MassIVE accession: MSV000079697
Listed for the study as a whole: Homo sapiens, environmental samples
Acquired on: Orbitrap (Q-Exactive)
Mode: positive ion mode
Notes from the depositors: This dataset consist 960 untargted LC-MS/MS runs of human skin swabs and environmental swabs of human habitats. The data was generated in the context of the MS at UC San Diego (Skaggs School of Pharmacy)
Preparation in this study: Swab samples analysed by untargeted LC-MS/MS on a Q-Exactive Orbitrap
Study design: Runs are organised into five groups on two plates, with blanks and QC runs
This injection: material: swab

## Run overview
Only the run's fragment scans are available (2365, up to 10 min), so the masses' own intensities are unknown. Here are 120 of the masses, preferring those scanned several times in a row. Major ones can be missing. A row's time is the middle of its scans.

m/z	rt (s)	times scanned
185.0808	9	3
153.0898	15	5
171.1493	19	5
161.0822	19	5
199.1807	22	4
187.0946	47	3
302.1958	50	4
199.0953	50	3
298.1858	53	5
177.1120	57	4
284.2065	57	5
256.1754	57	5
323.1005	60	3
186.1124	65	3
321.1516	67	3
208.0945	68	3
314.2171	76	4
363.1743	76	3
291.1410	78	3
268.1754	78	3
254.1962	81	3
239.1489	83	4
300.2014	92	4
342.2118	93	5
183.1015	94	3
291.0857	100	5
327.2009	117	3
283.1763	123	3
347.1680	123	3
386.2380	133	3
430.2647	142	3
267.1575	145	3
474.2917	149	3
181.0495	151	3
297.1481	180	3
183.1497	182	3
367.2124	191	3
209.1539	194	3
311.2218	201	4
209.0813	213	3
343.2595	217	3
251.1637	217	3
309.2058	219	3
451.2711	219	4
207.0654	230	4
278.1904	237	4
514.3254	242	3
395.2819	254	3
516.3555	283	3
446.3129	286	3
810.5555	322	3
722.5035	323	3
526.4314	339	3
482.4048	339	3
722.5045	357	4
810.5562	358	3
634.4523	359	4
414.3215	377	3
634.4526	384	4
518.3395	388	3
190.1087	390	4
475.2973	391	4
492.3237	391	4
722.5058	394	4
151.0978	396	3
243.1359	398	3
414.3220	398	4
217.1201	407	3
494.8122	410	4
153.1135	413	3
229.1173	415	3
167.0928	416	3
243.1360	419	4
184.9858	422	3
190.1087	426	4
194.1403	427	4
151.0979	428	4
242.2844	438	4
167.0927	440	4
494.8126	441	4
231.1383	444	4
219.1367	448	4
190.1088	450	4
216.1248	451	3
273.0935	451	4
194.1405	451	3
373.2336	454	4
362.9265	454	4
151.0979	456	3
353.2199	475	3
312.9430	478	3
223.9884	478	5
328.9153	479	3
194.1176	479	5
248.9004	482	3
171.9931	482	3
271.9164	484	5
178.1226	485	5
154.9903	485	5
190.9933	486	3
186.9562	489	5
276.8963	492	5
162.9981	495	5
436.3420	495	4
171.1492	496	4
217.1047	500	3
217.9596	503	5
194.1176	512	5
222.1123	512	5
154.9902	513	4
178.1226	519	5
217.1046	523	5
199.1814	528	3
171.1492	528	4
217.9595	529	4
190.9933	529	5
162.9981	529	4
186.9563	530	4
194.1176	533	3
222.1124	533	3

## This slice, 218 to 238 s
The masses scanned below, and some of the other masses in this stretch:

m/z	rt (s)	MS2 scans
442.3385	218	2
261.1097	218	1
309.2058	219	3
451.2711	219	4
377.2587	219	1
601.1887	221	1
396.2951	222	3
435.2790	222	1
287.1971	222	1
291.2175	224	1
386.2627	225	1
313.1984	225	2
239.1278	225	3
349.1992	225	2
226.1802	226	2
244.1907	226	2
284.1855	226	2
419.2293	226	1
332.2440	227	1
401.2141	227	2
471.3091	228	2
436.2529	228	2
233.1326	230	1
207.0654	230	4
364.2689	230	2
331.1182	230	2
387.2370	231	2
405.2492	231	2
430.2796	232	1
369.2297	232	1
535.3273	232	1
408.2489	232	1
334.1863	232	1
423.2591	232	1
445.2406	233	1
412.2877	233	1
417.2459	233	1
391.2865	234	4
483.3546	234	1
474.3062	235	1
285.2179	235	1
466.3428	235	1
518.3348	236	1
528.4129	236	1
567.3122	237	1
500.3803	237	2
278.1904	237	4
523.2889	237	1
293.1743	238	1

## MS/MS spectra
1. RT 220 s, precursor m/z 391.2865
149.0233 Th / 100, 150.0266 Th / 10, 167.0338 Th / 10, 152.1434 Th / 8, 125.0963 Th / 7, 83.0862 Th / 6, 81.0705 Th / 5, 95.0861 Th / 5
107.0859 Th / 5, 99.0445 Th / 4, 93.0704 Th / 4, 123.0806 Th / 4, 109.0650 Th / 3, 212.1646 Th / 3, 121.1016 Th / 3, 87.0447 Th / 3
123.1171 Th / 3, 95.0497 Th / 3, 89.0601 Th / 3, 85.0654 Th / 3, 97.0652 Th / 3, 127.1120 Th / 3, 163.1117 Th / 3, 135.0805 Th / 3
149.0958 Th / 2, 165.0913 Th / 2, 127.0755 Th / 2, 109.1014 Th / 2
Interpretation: Fragments with one fitting formula: 152.1434 C10H18N+, 125.0963 C8H13O+, 83.0862 C6H11+. Formula: undetermined. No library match.

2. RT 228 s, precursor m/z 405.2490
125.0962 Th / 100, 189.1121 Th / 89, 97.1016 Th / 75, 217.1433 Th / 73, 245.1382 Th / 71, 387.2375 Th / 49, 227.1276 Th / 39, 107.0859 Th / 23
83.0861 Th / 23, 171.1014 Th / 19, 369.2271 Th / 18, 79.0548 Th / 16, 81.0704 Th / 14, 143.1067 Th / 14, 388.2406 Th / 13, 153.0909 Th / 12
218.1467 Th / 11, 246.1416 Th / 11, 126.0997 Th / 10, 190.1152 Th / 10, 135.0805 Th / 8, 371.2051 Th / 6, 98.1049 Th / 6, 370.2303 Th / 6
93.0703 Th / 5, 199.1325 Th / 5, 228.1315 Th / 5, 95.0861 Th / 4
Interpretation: Best ion formula, uncertain: C20H37O8+.

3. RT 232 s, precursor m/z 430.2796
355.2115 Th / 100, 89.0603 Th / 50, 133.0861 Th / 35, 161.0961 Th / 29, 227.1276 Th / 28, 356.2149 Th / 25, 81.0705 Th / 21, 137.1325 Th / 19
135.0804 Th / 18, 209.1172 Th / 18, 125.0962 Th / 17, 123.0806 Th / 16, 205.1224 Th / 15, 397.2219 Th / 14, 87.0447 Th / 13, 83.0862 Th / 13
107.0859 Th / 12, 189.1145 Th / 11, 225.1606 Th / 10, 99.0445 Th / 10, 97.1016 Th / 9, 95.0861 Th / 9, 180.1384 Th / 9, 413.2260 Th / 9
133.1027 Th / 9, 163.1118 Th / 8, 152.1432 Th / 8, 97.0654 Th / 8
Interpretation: Best ion formula, uncertain: C22H40NO7+.

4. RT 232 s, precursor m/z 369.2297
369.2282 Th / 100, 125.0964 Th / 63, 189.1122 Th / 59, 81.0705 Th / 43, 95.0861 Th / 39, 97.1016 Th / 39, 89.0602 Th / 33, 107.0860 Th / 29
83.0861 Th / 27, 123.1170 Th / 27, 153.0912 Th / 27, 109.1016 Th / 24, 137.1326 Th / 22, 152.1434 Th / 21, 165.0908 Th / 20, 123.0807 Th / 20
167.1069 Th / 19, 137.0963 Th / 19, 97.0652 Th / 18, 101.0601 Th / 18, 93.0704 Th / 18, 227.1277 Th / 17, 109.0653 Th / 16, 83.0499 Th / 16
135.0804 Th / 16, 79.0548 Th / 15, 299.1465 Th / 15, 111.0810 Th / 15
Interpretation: Fragments with one fitting formula: 125.0964 C8H13O+, 97.1016 C7H13+, 95.0861 C7H11+, 89.0602 C4H9O2+, 81.0705 C6H9+. Formula: undetermined. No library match.

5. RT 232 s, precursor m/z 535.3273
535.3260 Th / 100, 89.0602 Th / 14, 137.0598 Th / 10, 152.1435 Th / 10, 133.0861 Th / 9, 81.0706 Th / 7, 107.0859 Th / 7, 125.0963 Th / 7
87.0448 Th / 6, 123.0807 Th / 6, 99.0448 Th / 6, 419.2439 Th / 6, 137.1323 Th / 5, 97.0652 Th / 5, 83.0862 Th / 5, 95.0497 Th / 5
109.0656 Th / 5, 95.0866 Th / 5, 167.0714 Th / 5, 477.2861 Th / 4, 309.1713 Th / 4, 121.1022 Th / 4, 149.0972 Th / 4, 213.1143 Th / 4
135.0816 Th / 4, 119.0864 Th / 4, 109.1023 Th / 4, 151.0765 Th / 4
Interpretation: Fragments with one fitting formula: 152.1435 C10H18N+, 125.0963 C8H13O+, 107.0859 C8H11+, 89.0602 C4H9O2+, 81.0706 C6H9+. Formula: undetermined. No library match.

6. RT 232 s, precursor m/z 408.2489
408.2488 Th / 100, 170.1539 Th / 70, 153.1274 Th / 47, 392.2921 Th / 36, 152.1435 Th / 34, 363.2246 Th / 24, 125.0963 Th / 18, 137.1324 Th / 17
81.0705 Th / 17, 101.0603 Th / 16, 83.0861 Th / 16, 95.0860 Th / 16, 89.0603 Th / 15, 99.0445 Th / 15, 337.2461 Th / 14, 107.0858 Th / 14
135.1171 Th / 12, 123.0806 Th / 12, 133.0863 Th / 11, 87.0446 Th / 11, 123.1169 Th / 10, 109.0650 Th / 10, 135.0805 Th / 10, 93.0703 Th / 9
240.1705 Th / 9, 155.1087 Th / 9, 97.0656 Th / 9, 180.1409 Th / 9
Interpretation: Fragments with one fitting formula: 153.1274 C10H17O+, 152.1435 C10H18N+, 137.1324 C10H17+, 125.0963 C8H13O+, 81.0705 C6H9+. Formula: undetermined. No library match.

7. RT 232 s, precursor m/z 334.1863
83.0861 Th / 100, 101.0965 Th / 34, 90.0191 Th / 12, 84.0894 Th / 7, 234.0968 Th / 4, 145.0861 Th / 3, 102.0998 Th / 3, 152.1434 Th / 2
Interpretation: Best ion formula, uncertain: C15H28NO7+.

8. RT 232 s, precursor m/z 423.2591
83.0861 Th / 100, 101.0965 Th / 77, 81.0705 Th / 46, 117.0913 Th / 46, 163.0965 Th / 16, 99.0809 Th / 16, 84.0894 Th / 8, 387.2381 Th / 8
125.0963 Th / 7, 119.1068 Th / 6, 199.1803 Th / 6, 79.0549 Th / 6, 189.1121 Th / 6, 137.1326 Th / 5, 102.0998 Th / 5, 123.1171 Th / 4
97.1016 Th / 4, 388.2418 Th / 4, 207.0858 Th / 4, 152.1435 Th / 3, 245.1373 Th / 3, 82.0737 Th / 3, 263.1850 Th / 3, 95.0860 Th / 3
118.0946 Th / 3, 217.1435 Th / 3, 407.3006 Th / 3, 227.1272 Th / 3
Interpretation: Fragments with one fitting formula: 117.0913 C6H13O2+, 101.0965 C6H13O+, 99.0809 C6H11O+, 83.0861 C6H11+, 81.0705 C6H9+. Tentative formulas, best first: C20H39O9+, score 0.78. If right, neutral C20H38O9, [M+H]+. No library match.

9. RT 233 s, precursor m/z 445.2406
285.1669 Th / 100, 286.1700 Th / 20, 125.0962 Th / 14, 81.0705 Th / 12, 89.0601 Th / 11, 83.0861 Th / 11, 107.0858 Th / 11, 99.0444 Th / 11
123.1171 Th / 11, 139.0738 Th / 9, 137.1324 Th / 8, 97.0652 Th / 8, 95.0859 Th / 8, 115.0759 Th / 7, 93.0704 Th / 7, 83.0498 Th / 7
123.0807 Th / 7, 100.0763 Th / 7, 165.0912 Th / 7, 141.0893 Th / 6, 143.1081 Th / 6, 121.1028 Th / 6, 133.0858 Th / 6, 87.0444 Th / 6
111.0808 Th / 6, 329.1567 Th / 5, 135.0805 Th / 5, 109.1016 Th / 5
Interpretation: Best ion formula, uncertain: C20H38NaO9+. Another ion of the same compound would help confirm this.

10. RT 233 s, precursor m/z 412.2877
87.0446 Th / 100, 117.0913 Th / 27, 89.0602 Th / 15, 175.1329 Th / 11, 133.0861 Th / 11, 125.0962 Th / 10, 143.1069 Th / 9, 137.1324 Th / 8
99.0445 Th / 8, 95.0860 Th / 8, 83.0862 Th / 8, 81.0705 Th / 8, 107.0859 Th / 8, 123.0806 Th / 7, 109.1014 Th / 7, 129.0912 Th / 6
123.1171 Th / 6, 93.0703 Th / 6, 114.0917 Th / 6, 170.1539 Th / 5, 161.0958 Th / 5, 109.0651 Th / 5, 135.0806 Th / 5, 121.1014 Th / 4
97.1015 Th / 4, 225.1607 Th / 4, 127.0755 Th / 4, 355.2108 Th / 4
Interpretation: Fragments with one fitting formula: 143.1069 C8H15O2+, 125.0962 C8H13O+, 117.0913 C6H13O2+, 89.0602 C4H9O2+, 87.0446 C4H7O2+. Formula: undetermined. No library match.

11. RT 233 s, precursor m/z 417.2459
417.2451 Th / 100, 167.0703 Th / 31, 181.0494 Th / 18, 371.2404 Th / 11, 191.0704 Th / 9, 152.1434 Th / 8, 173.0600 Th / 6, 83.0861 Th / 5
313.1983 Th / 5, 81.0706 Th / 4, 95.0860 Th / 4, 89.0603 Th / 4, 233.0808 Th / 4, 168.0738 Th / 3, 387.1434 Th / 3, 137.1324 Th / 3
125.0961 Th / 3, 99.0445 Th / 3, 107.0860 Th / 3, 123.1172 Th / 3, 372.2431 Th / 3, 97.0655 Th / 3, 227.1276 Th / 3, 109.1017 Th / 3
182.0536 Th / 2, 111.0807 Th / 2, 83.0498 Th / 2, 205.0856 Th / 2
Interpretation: Precursor loses CH2O2 to 371.2404. Likely formula C19H38O8 ([M+Na]+, ion C19H38NaO8+). Another ion of the same compound would help confirm this.

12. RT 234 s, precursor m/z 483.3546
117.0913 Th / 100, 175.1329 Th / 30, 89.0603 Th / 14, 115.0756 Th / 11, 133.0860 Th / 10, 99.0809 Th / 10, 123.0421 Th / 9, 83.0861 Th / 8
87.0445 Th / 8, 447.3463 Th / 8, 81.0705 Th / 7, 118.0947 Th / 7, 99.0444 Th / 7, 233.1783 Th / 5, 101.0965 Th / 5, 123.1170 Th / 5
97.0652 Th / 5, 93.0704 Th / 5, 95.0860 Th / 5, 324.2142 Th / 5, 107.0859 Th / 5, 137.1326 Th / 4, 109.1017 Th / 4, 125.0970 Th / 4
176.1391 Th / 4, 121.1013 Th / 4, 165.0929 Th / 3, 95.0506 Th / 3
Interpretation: [M+H]+ of C24H50O9; best candidate, uncertain: PPG (8), CC(O)COC(C)COC(C)COC(C)COC(C)COC(C)COC(C)COC(C)CO. Class: Organooxygen compounds. This scan alone may not settle the call.
Possible structures for C24H50O9 [M+H]+ (probability): PPG (8), CC(O)COC(C)COC(C)COC(C)COC(C)COC(C)COC(C)COC(C)CO (0.54); other (0.46)

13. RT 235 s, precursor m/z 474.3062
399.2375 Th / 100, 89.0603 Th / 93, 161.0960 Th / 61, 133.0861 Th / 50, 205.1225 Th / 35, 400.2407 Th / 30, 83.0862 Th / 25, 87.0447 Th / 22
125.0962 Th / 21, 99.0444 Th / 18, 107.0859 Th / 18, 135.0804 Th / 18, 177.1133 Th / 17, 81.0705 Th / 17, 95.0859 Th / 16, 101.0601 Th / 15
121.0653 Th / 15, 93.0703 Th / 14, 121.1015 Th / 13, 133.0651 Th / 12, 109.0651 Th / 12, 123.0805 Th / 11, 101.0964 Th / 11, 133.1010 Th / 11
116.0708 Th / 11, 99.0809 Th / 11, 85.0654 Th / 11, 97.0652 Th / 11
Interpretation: Likely formula C24H40O8 ([M+NH4]+, ion C24H44NO8+).

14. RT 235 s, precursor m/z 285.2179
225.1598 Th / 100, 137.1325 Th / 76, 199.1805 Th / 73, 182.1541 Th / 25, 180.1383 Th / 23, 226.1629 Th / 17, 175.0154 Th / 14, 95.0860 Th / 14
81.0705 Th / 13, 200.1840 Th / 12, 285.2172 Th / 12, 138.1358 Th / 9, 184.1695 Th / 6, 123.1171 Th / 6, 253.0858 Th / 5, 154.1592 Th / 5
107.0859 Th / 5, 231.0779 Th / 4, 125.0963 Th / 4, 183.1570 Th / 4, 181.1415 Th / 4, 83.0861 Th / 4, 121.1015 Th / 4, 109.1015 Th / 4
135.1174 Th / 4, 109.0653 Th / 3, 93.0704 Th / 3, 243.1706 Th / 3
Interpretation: Best ion formula, uncertain: C15H29N2O3+.

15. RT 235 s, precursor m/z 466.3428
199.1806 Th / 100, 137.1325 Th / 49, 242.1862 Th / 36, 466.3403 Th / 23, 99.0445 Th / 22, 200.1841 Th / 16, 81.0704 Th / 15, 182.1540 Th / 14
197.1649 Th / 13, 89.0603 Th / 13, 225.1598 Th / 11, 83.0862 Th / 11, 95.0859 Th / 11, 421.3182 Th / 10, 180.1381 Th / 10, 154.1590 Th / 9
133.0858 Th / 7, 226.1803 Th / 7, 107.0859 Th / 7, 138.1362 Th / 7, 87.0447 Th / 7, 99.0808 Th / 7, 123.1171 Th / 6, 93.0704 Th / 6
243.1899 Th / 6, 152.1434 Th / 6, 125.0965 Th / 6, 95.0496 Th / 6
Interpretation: Fragments with one fitting formula: 137.1325 C10H17+, 99.0445 C5H7O2+, 89.0603 C4H9O2+, 83.0862 C6H11+, 81.0704 C6H9+. Tentative formulas, best first: C29H44N3O2+, score 0.47. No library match.

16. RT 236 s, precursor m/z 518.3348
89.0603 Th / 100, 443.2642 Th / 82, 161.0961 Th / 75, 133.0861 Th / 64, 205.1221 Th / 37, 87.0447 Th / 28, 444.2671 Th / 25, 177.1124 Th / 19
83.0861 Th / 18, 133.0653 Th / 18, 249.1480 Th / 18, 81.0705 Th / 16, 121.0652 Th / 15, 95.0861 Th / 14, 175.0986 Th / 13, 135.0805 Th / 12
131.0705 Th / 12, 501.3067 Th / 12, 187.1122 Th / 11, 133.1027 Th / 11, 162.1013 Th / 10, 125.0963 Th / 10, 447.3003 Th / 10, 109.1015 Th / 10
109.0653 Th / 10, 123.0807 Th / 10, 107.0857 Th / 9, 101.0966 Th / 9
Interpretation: Fragments with one fitting formula: 121.0652 C8H9O+, 89.0603 C4H9O2+, 87.0447 C4H7O2+, 83.0861 C6H11+, 81.0705 C6H9+. Formula: undetermined. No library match.

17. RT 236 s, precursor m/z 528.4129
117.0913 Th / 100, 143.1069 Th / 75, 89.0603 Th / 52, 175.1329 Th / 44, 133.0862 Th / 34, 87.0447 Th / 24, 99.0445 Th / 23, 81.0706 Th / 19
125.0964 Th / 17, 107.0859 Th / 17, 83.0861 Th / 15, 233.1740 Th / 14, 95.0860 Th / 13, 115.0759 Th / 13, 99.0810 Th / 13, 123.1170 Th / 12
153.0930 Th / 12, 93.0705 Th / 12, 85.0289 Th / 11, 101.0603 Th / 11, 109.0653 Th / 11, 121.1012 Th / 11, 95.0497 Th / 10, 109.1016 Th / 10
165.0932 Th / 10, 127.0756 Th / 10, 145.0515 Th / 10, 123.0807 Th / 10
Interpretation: Likely formula C26H54O9 ([M+NH4]+, ion C26H58NO9+). This scan alone may not settle the call.
Possible structures for C26H54O9 [M+NH4]+ (probability): CCOCC(C)OCC(C)OCC(C)OCC(C)OCC(C)OCC(C)OCC(C)OCC(C)O (0.17); CCOC(C)COC(C)COC(C)COC(C)COC(C)COC(C)COC(C)COC(C)CO (0.10); other (0.73)

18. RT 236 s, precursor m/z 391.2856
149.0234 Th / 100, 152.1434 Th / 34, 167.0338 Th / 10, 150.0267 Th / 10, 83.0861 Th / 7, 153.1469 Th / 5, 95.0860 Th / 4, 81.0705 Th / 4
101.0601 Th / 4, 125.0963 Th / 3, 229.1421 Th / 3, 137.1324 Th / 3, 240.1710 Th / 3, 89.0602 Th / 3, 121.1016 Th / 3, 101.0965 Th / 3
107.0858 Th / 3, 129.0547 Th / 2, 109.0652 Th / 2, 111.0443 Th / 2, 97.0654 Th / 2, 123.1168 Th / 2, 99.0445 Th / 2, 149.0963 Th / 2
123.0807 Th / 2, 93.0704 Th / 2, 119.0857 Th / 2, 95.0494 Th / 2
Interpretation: Best ion formula, uncertain: C24H39O4+. Class: Benzene and substituted derivatives.

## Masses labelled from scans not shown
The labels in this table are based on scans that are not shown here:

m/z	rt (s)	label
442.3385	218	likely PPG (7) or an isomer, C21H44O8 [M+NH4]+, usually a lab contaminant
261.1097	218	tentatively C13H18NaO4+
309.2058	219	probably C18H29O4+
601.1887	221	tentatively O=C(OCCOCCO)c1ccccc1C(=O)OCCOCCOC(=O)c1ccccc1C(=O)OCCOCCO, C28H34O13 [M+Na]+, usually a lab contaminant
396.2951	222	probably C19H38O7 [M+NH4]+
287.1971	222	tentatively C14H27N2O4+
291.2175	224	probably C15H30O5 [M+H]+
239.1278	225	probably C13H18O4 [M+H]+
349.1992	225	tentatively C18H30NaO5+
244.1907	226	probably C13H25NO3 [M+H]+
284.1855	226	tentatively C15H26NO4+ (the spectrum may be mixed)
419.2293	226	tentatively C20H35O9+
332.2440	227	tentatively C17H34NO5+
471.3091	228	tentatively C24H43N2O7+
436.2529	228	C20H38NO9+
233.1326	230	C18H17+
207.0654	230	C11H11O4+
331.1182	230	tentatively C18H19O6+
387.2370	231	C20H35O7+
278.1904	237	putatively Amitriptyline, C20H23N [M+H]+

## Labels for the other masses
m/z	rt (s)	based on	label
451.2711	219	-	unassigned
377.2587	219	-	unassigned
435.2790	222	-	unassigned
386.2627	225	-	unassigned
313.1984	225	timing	probably [M+Na]+ of the molecule that gives 291.2175 (C15H30O5)
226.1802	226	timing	probably [M+H-H2O]+ of the molecule that gives 244.1907 (C13H25NO3)
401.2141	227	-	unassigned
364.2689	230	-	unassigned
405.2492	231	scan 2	tentatively C20H37O8+
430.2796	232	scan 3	tentatively C22H40NO7+
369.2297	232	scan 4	unassigned
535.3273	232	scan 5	unassigned
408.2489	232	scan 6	unassigned
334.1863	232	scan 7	tentatively C15H28NO7+
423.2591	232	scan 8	unassigned
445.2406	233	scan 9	tentatively C20H38NaO9+
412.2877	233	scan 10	unassigned
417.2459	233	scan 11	probably C19H38O8 [M+Na]+
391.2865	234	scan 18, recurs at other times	tentatively C24H39O4+ (perhaps background, or a peak's tail)
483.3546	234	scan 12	tentatively PPG (8), C24H50O9 [M+H]+, usually a lab contaminant
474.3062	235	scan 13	probably C24H40O8 [M+NH4]+
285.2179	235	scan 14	tentatively C15H29N2O3+
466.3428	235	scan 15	unassigned
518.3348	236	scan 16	unassigned
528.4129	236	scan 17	probably C26H54O9 [M+NH4]+
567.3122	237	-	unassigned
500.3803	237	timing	probably [M+NH4]+ of the molecule that gives 483.3546 (tentatively PPG (8)), usually a lab contaminant
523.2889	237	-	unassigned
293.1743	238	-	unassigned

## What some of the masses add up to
- At 224 s, 2 masses probably come from one molecule, C15H30O5: 291.2175 [M+H]+ and 313.1984 [M+Na]+.
- At 226 s, 2 masses probably come from one molecule, C13H25NO3: 244.1907 [M+H]+ and 226.1802 [M+H-H2O]+.
- At 234 s, 2 masses probably come from one molecule, tentatively PPG (8) (C24H50O9), usually a lab contaminant: 483.3546 [M+H]+ and 500.3803 [M+NH4]+.